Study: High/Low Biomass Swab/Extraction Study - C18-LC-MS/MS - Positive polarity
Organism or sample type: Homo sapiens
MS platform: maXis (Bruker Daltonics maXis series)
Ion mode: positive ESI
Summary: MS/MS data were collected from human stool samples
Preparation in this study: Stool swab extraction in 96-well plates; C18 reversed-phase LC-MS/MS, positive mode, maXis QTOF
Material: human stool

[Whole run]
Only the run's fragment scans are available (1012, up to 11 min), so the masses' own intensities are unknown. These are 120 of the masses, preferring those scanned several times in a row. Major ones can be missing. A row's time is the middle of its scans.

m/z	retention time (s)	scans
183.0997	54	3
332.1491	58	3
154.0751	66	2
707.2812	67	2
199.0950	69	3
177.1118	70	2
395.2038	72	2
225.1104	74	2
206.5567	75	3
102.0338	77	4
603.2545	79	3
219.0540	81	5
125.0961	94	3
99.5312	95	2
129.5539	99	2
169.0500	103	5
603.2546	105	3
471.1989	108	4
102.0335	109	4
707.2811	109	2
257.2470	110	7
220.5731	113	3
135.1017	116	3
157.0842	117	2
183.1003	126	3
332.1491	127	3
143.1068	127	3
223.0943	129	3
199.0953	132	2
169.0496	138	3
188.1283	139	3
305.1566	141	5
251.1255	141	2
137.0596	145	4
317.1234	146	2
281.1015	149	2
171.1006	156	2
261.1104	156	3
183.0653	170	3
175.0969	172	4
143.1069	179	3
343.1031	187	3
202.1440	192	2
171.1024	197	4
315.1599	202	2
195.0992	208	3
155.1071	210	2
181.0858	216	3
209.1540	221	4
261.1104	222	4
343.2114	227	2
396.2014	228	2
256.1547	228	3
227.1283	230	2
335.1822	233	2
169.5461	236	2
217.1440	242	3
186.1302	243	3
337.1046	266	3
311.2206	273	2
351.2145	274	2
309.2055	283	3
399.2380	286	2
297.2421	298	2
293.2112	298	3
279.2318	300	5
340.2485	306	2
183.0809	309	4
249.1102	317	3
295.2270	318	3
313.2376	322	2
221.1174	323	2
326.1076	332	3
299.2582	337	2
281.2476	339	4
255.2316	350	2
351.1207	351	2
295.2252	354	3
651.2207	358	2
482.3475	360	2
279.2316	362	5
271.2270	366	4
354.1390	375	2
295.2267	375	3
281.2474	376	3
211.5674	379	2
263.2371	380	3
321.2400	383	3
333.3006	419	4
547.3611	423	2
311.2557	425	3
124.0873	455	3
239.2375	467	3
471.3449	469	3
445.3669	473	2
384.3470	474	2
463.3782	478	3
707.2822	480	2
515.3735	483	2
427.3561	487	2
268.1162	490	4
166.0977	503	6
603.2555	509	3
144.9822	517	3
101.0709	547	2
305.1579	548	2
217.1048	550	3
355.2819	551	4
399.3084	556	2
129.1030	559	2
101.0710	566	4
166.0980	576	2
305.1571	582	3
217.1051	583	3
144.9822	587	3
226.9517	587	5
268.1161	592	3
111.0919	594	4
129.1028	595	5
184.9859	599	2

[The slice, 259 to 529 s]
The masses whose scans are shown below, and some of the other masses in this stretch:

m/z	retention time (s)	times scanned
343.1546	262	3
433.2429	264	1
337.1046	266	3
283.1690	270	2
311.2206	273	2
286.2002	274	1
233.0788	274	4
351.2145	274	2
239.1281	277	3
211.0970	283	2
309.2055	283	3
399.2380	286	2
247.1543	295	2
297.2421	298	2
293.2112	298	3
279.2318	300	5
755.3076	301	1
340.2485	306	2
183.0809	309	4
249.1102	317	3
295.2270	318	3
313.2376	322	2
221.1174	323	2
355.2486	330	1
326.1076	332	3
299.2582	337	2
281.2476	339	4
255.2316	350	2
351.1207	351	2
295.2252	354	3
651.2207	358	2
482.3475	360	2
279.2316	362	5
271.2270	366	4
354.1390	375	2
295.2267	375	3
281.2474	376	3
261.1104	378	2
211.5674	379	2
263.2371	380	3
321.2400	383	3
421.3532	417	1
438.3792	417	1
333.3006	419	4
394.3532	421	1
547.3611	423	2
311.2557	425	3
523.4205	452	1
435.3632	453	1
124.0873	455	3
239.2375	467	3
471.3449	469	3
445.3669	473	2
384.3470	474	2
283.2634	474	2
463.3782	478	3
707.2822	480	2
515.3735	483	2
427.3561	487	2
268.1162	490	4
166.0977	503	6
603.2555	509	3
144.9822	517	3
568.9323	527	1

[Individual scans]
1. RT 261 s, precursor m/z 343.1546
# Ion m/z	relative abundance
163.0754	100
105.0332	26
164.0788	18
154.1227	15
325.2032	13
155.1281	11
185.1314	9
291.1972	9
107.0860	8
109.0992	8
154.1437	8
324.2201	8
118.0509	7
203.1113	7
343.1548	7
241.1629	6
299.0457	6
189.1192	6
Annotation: [M+H]+ of C20H22O5; probably Di(propylene glycol) dibenzoate, CC(COCC(C)OC(=O)c1ccccc1)OC(=O)c1ccccc1 or a near isomer. Confidence 0.74.
Candidates for C20H22O5 [M+H]+, with the chance of each: Di(propylene glycol) dibenzoate, CC(COCC(C)OC(=O)c1ccccc1)OC(=O)c1ccccc1, p=43%; 2-(2-benzoyloxypropoxy)propyl benzoate, CC(COC(=O)c1ccccc1)OCC(C)OC(=O)c1ccccc1, p=6%; something else, p=51%
Annotated peaks: 343.1548 = C20H23O5+ precursor; 185.1314 = C14H17+; 163.0754 = C10H11O2+; 107.0860 = C8H11+; 105.0332 = C7H5O+

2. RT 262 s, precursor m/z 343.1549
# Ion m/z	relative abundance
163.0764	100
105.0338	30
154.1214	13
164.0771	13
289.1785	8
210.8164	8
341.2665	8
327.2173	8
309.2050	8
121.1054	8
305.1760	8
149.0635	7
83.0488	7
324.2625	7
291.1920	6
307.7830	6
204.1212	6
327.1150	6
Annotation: [M+H]+ of C20H22O5; probably Di(propylene glycol) dibenzoate, CC(COCC(C)OC(=O)c1ccccc1)OC(=O)c1ccccc1 or a near isomer. Confidence 0.74.
Candidates for C20H22O5 [M+H]+, with the chance of each: Di(propylene glycol) dibenzoate, CC(COCC(C)OC(=O)c1ccccc1)OC(=O)c1ccccc1, p=43%; 2-(2-benzoyloxypropoxy)propyl benzoate, CC(COC(=O)c1ccccc1)OCC(C)OC(=O)c1ccccc1, p=6%; 3-(3-benzoyloxypropoxy)propyl benzoate, O=C(OCCCOCCCOC(=O)c1ccccc1)c1ccccc1, p=5%; something else, p=46%
Annotated peaks: 163.0764 = C10H11O2+; 105.0338 = C7H5O+; 83.0488 = C5H7O+

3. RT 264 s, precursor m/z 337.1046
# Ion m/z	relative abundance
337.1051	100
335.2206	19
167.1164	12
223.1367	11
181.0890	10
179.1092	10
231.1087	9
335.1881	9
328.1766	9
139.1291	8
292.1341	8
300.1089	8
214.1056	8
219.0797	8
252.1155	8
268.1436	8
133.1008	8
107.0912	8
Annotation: Tentative composition C18H18NaO5+. Another ion of the same compound would help confirm this.

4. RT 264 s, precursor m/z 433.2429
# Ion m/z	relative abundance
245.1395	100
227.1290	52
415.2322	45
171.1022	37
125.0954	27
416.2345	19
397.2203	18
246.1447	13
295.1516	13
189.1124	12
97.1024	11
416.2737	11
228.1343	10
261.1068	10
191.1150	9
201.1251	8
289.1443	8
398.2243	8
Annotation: Tentative composition C21H37O9+.
Annotated peaks: 415.2322 = C21H35O8+ (H2O lost); 397.2203 = C21H33O7+ (2 H2O lost); 245.1395 = C12H21O5+; 227.1290 = C12H19O4+; 189.1124 = C9H17O4+; 171.1022 = C9H15O3+; 125.0954 = C8H13O+; 97.1024 = C7H13+

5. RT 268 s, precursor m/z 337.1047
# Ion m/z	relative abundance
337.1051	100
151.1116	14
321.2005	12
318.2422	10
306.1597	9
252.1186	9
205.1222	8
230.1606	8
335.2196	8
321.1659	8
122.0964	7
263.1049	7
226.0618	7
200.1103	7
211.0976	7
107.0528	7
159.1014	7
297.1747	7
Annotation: Tentative composition C18H18NaO5+. Another ion of the same compound would help confirm this.

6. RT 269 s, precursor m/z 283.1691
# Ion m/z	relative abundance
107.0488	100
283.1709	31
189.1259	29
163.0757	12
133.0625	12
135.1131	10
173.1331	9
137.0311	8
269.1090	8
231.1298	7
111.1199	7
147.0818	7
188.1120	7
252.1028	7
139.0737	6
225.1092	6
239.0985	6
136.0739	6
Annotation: Tentative composition C19H23O2+. Confidence 0.81.
Annotated peaks: 283.1709 = C19H23O2+ precursor; 189.1259 = C13H17O+ (C6H6O lost); 173.1331 = C13H17+; 163.0757 = C10H11O2+; 147.0818 = C10H11O+; 107.0488 = C7H7O+

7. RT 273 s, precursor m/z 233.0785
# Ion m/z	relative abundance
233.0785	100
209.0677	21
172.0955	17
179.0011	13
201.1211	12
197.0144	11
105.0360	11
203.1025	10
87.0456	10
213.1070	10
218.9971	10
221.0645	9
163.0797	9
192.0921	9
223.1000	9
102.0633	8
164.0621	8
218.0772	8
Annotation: Tentative composition C11H14NaO4+. Another ion of the same compound would help confirm this.

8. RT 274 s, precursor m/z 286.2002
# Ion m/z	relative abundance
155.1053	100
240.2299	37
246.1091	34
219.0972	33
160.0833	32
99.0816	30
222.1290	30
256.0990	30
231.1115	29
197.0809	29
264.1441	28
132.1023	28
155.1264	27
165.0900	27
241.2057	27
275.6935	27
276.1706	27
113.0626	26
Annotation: Low-mass fragments fit 99.0816 C6H11O+. No confident formula. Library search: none.

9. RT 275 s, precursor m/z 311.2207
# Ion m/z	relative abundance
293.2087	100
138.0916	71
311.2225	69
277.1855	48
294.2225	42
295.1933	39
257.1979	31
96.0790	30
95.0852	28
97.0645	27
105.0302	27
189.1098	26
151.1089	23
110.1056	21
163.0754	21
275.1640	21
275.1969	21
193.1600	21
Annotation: Ion formula C18H31O4+; adduct and structure open. A better scan would help confirm this. Much of the strong signal is not assigned to this ion.

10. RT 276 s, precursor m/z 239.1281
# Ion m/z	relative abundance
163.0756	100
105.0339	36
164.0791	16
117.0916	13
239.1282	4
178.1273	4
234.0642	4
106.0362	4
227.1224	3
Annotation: C13H19O4+; most likely C13H18O4 as [M+H]+. No structure assigned. A better scan would help confirm this. Confidence 0.86.
Candidates for C13H18O4 [M+H]+, with the chance of each: 1-(2-hydroxypropoxy)propan-2-yl benzoate, CC(O)COCC(C)OC(=O)c1ccccc1, p=31%; 1-(1-hydroxypropan-2-yloxy)propan-2-yl benzoate, CC(CO)OCC(C)OC(=O)c1ccccc1, p=7%; something else, p=62%
Annotated peaks: 239.1282 = C13H19O4+ precursor; 163.0756 = C10H11O2+ (C3H8O2 lost); 117.0916 = C6H13O2+; 105.0339 = C7H5O+

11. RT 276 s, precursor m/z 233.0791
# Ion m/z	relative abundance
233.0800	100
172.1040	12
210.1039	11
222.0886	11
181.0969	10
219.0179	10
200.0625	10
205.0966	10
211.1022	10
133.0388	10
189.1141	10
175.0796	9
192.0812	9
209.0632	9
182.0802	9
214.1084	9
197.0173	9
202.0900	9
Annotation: Ion formula C11H14NaO4+; adduct and structure open. Another ion of the same compound would help confirm this.

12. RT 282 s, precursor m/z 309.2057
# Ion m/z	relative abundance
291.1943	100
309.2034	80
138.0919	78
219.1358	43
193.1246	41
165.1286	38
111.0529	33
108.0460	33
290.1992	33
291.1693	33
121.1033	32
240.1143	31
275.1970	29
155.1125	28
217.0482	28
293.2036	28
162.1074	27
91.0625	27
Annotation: Tentative composition C18H29O4+. A better scan would help confirm this. Much of the strong signal is not assigned to this ion.

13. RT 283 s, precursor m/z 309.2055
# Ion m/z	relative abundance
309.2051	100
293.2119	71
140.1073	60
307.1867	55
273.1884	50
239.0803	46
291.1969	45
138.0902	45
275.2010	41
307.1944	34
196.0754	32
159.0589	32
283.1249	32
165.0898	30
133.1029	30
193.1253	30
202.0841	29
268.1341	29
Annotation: Tentative composition C18H29O4+. A better scan would help confirm this. Much of the strong signal is not assigned to this ion.

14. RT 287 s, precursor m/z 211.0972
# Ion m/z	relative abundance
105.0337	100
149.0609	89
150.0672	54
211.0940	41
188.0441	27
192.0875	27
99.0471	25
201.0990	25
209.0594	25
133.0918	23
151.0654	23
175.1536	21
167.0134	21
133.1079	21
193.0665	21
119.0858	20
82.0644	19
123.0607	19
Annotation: C11H15O4+; most likely C11H14O4 as [M+H]+. No structure assigned. Much of the strong signal is not assigned to this ion.

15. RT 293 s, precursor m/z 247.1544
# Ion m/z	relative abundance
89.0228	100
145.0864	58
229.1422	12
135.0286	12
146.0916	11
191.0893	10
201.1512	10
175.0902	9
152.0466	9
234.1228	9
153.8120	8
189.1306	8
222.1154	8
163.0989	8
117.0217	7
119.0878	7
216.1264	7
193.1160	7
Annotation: Ion formula C12H23O5+; adduct and structure open. Confidence 0.95.
Candidates for C12H22O5 [M+H]+, with the chance of each: butyl 2-(2-butoxy-2-oxoethoxy)acetate, CCCCOC(=O)COCC(=O)OCCCC, p=29%; dibutyl (s)-malate, CCCCOC(=O)CC(O)C(=O)OCCCC, p=13%; butyl 2-[2-(2-methylpropoxy)-2-oxoethoxy]acetate, CCCCOC(=O)COCC(=O)OCC(C)C, p=3%; something else, p=55%
Annotated peaks: 229.1422 = C12H21O4+ (H2O lost); 145.0864 = C7H13O3+; 135.0286 = C4H7O5+; 89.0228 = C3H5O3+

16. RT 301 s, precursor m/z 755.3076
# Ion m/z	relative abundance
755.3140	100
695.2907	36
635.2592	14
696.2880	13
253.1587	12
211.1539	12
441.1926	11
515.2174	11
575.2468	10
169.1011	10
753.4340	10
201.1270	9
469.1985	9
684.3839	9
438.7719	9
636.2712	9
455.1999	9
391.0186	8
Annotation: Precursor loses C2H4O2 to 695.2907, C6H12O6 to 575.2468. No confident formula. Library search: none.

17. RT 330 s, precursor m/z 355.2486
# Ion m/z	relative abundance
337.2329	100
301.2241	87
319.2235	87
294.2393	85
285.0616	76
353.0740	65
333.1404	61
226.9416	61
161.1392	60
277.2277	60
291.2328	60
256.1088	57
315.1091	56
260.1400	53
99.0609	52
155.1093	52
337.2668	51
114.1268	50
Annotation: Tentative composition C20H35O5+. Much of the strong signal is not assigned to this ion.

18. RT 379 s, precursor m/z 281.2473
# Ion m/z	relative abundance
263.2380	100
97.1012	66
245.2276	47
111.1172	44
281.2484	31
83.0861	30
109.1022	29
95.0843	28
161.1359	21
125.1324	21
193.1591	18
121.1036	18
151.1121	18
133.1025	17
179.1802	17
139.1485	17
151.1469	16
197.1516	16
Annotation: Ion formula C18H33O2+; adduct and structure open. Confidence 1.00. Likely class: Fatty Acyls.
Annotated peaks: 281.2484 = C18H33O2+ precursor; 263.2380 = C18H31O+ (H2O lost); 245.2276 = C18H29+ (2 H2O lost); 193.1591 = C13H21O+ (C5H12O lost); 179.1802 = C13H23+; 151.1469 = C11H19+; 151.1121 = C10H15O+; 139.1485 = C10H19+; 133.1025 = C10H13+; 125.1324 = C9H17+; 111.1172 = C8H15+; 109.1022 = C8H13+; 97.1012 = C7H13+; 95.0843 = C7H11+; 83.0861 = C6H11+

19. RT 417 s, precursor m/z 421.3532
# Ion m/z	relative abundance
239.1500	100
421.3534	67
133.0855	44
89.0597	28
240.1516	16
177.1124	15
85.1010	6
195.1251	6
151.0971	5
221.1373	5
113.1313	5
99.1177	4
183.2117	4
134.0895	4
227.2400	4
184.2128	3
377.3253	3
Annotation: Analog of Laureth-5 (CCCCCCCCCCCCOCCOCCOCCOCCOCCO); mass difference +14.0157, +CH2. Ion C23H49O6+, neutral C23H48O6. Most simply one more CH2 (methylated form or homolog), position undetermined. Treat the relationship as a lead only.
Annotated peaks: 239.1500 = C10H23O6+; 183.2117 = C13H27+; 151.0971 = C6H15O4+; 113.1313 = C8H17+; 99.1177 = C7H15+; 85.1010 = C6H13+

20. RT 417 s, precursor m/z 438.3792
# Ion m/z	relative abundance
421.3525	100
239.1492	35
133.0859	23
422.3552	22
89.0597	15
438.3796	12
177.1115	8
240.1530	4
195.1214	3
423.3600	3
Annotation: C23H52NO6+; most likely C23H48O6 as [M+NH4]+. No structure assigned. Confidence 0.96. Likely class: Organooxygen compounds.
Candidates for C23H48O6 [M+NH4]+, with the chance of each: 2-[2-[2-[2-(2-tridecoxyethoxy)ethoxy]ethoxy]ethoxy]ethanol, CCCCCCCCCCCCCOCCOCCOCCOCCOCCO, p=37%; CCCCCCCCCCC(C)COCCOCCOCCOCCOCCO (in silico), p=3%; something else, p=60%
Annotated peaks: 438.3796 = C23H52NO6+ precursor; 421.3525 = C23H49O6+ (NH3 lost); 239.1492 = C10H23O6+

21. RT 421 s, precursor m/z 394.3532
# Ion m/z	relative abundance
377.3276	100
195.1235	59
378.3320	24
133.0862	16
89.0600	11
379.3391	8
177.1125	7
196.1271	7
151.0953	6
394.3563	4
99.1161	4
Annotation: C21H48NO5+; most likely C21H44O5 as [M+NH4]+. No structure assigned. Confidence 0.91. Likely class: Organooxygen compounds.
Candidates for C21H44O5 [M+NH4]+, with the chance of each: 2-[2-[2-(2-tridecoxyethoxy)ethoxy]ethoxy]ethanol, CCCCCCCCCCCCCOCCOCCOCCOCCO, p=25%; 2-[2-[2-[2-(11-methyldodecoxy)ethoxy]ethoxy]ethoxy]ethanol, CC(C)CCCCCCCCCCOCCOCCOCCOCCO, p=3%; something else, p=72%
Annotated peaks: 394.3563 = C21H48NO5+ precursor; 377.3276 = C21H45O5+ (NH3 lost); 195.1235 = C8H19O5+; 151.0953 = C6H15O4+

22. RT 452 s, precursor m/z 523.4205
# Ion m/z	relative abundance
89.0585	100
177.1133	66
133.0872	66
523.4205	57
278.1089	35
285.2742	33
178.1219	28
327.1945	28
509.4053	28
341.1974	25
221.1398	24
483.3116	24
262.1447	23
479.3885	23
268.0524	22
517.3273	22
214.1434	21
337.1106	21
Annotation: Tentative composition C28H59O8+. Much of the strong signal is not assigned to this ion.

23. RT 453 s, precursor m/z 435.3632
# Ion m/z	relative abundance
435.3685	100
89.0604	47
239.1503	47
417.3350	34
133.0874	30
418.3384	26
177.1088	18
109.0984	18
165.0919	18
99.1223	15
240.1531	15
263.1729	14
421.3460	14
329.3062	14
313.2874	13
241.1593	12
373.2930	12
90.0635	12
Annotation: Precursor loses NH3 to 418.3384. Low-mass fragments fit 89.0604 C4H9O2+. No confident formula. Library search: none.

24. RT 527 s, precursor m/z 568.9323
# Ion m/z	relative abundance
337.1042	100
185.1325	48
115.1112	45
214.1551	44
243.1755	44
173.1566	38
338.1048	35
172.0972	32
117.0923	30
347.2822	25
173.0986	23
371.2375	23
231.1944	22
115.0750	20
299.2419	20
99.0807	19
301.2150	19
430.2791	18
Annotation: Low-mass fragments fit 117.0923 C6H13O2+. No confident formula. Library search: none.

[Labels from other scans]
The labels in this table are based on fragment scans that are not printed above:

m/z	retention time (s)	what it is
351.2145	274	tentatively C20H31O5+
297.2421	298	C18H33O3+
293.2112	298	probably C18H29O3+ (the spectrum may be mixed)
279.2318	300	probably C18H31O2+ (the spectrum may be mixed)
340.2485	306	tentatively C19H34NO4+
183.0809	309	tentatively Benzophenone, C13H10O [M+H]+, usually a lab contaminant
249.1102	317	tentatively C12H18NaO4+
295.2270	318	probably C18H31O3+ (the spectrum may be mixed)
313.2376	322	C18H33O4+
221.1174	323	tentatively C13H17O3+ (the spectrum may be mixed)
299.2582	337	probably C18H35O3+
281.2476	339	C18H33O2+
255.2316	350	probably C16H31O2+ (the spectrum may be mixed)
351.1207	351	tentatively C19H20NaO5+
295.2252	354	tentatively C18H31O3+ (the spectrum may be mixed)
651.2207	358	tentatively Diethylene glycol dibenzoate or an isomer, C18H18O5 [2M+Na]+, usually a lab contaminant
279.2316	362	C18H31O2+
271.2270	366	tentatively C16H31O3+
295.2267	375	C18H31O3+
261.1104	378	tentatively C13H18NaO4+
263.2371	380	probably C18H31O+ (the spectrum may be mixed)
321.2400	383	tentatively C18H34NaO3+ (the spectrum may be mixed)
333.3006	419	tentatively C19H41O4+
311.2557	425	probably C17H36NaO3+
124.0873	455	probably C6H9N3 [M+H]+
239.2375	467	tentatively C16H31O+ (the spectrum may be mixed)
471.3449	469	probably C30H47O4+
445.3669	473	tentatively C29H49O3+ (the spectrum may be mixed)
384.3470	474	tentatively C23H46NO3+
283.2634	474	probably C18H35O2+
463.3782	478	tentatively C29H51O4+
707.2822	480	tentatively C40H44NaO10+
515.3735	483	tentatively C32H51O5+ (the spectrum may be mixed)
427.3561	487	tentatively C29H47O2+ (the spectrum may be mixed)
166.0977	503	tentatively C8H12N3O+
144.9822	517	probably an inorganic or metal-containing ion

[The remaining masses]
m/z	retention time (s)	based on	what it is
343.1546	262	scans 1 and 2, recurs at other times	likely Di(propylene glycol) dibenzoate or an isomer, C20H22O5 [M+H]+, usually a lab contaminant (perhaps background, or a peak's tail)
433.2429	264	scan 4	tentatively C21H37O9+
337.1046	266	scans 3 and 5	tentatively C18H18NaO5+
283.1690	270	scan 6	tentatively C19H23O2+
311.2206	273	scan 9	probably C18H31O4+ (the spectrum may be mixed)
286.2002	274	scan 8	unknown
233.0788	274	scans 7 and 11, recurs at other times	tentatively C11H14NaO4+ (perhaps background, or a peak's tail)
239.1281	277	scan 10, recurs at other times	probably C13H18O4 [M+H]+ (perhaps background, or a peak's tail)
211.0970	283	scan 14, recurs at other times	probably C11H14O4 [M+H]+ (the spectrum may be mixed) (perhaps background, or a peak's tail)
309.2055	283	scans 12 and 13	tentatively C18H29O4+ (the spectrum may be mixed)
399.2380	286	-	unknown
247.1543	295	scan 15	C12H23O5+
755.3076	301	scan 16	unknown
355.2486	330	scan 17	tentatively C20H35O5+ (the spectrum may be mixed)
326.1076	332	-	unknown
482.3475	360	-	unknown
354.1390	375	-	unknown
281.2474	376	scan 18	C18H33O2+
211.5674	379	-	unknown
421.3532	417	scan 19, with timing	probably [M+H]+ of the molecule that gives 438.3792 (C23H48O6)
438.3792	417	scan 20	probably C23H48O6 [M+NH4]+
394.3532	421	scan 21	probably C21H44O5 [M+NH4]+
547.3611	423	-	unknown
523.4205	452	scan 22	tentatively C28H59O8+ (the spectrum may be mixed)
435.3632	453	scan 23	unknown
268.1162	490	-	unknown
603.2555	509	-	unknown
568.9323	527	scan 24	unknown

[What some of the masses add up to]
- At 417 s, 2 masses probably come from one molecule, C23H48O6: 438.3792 [M+NH4]+ and 421.3532 [M+H]+.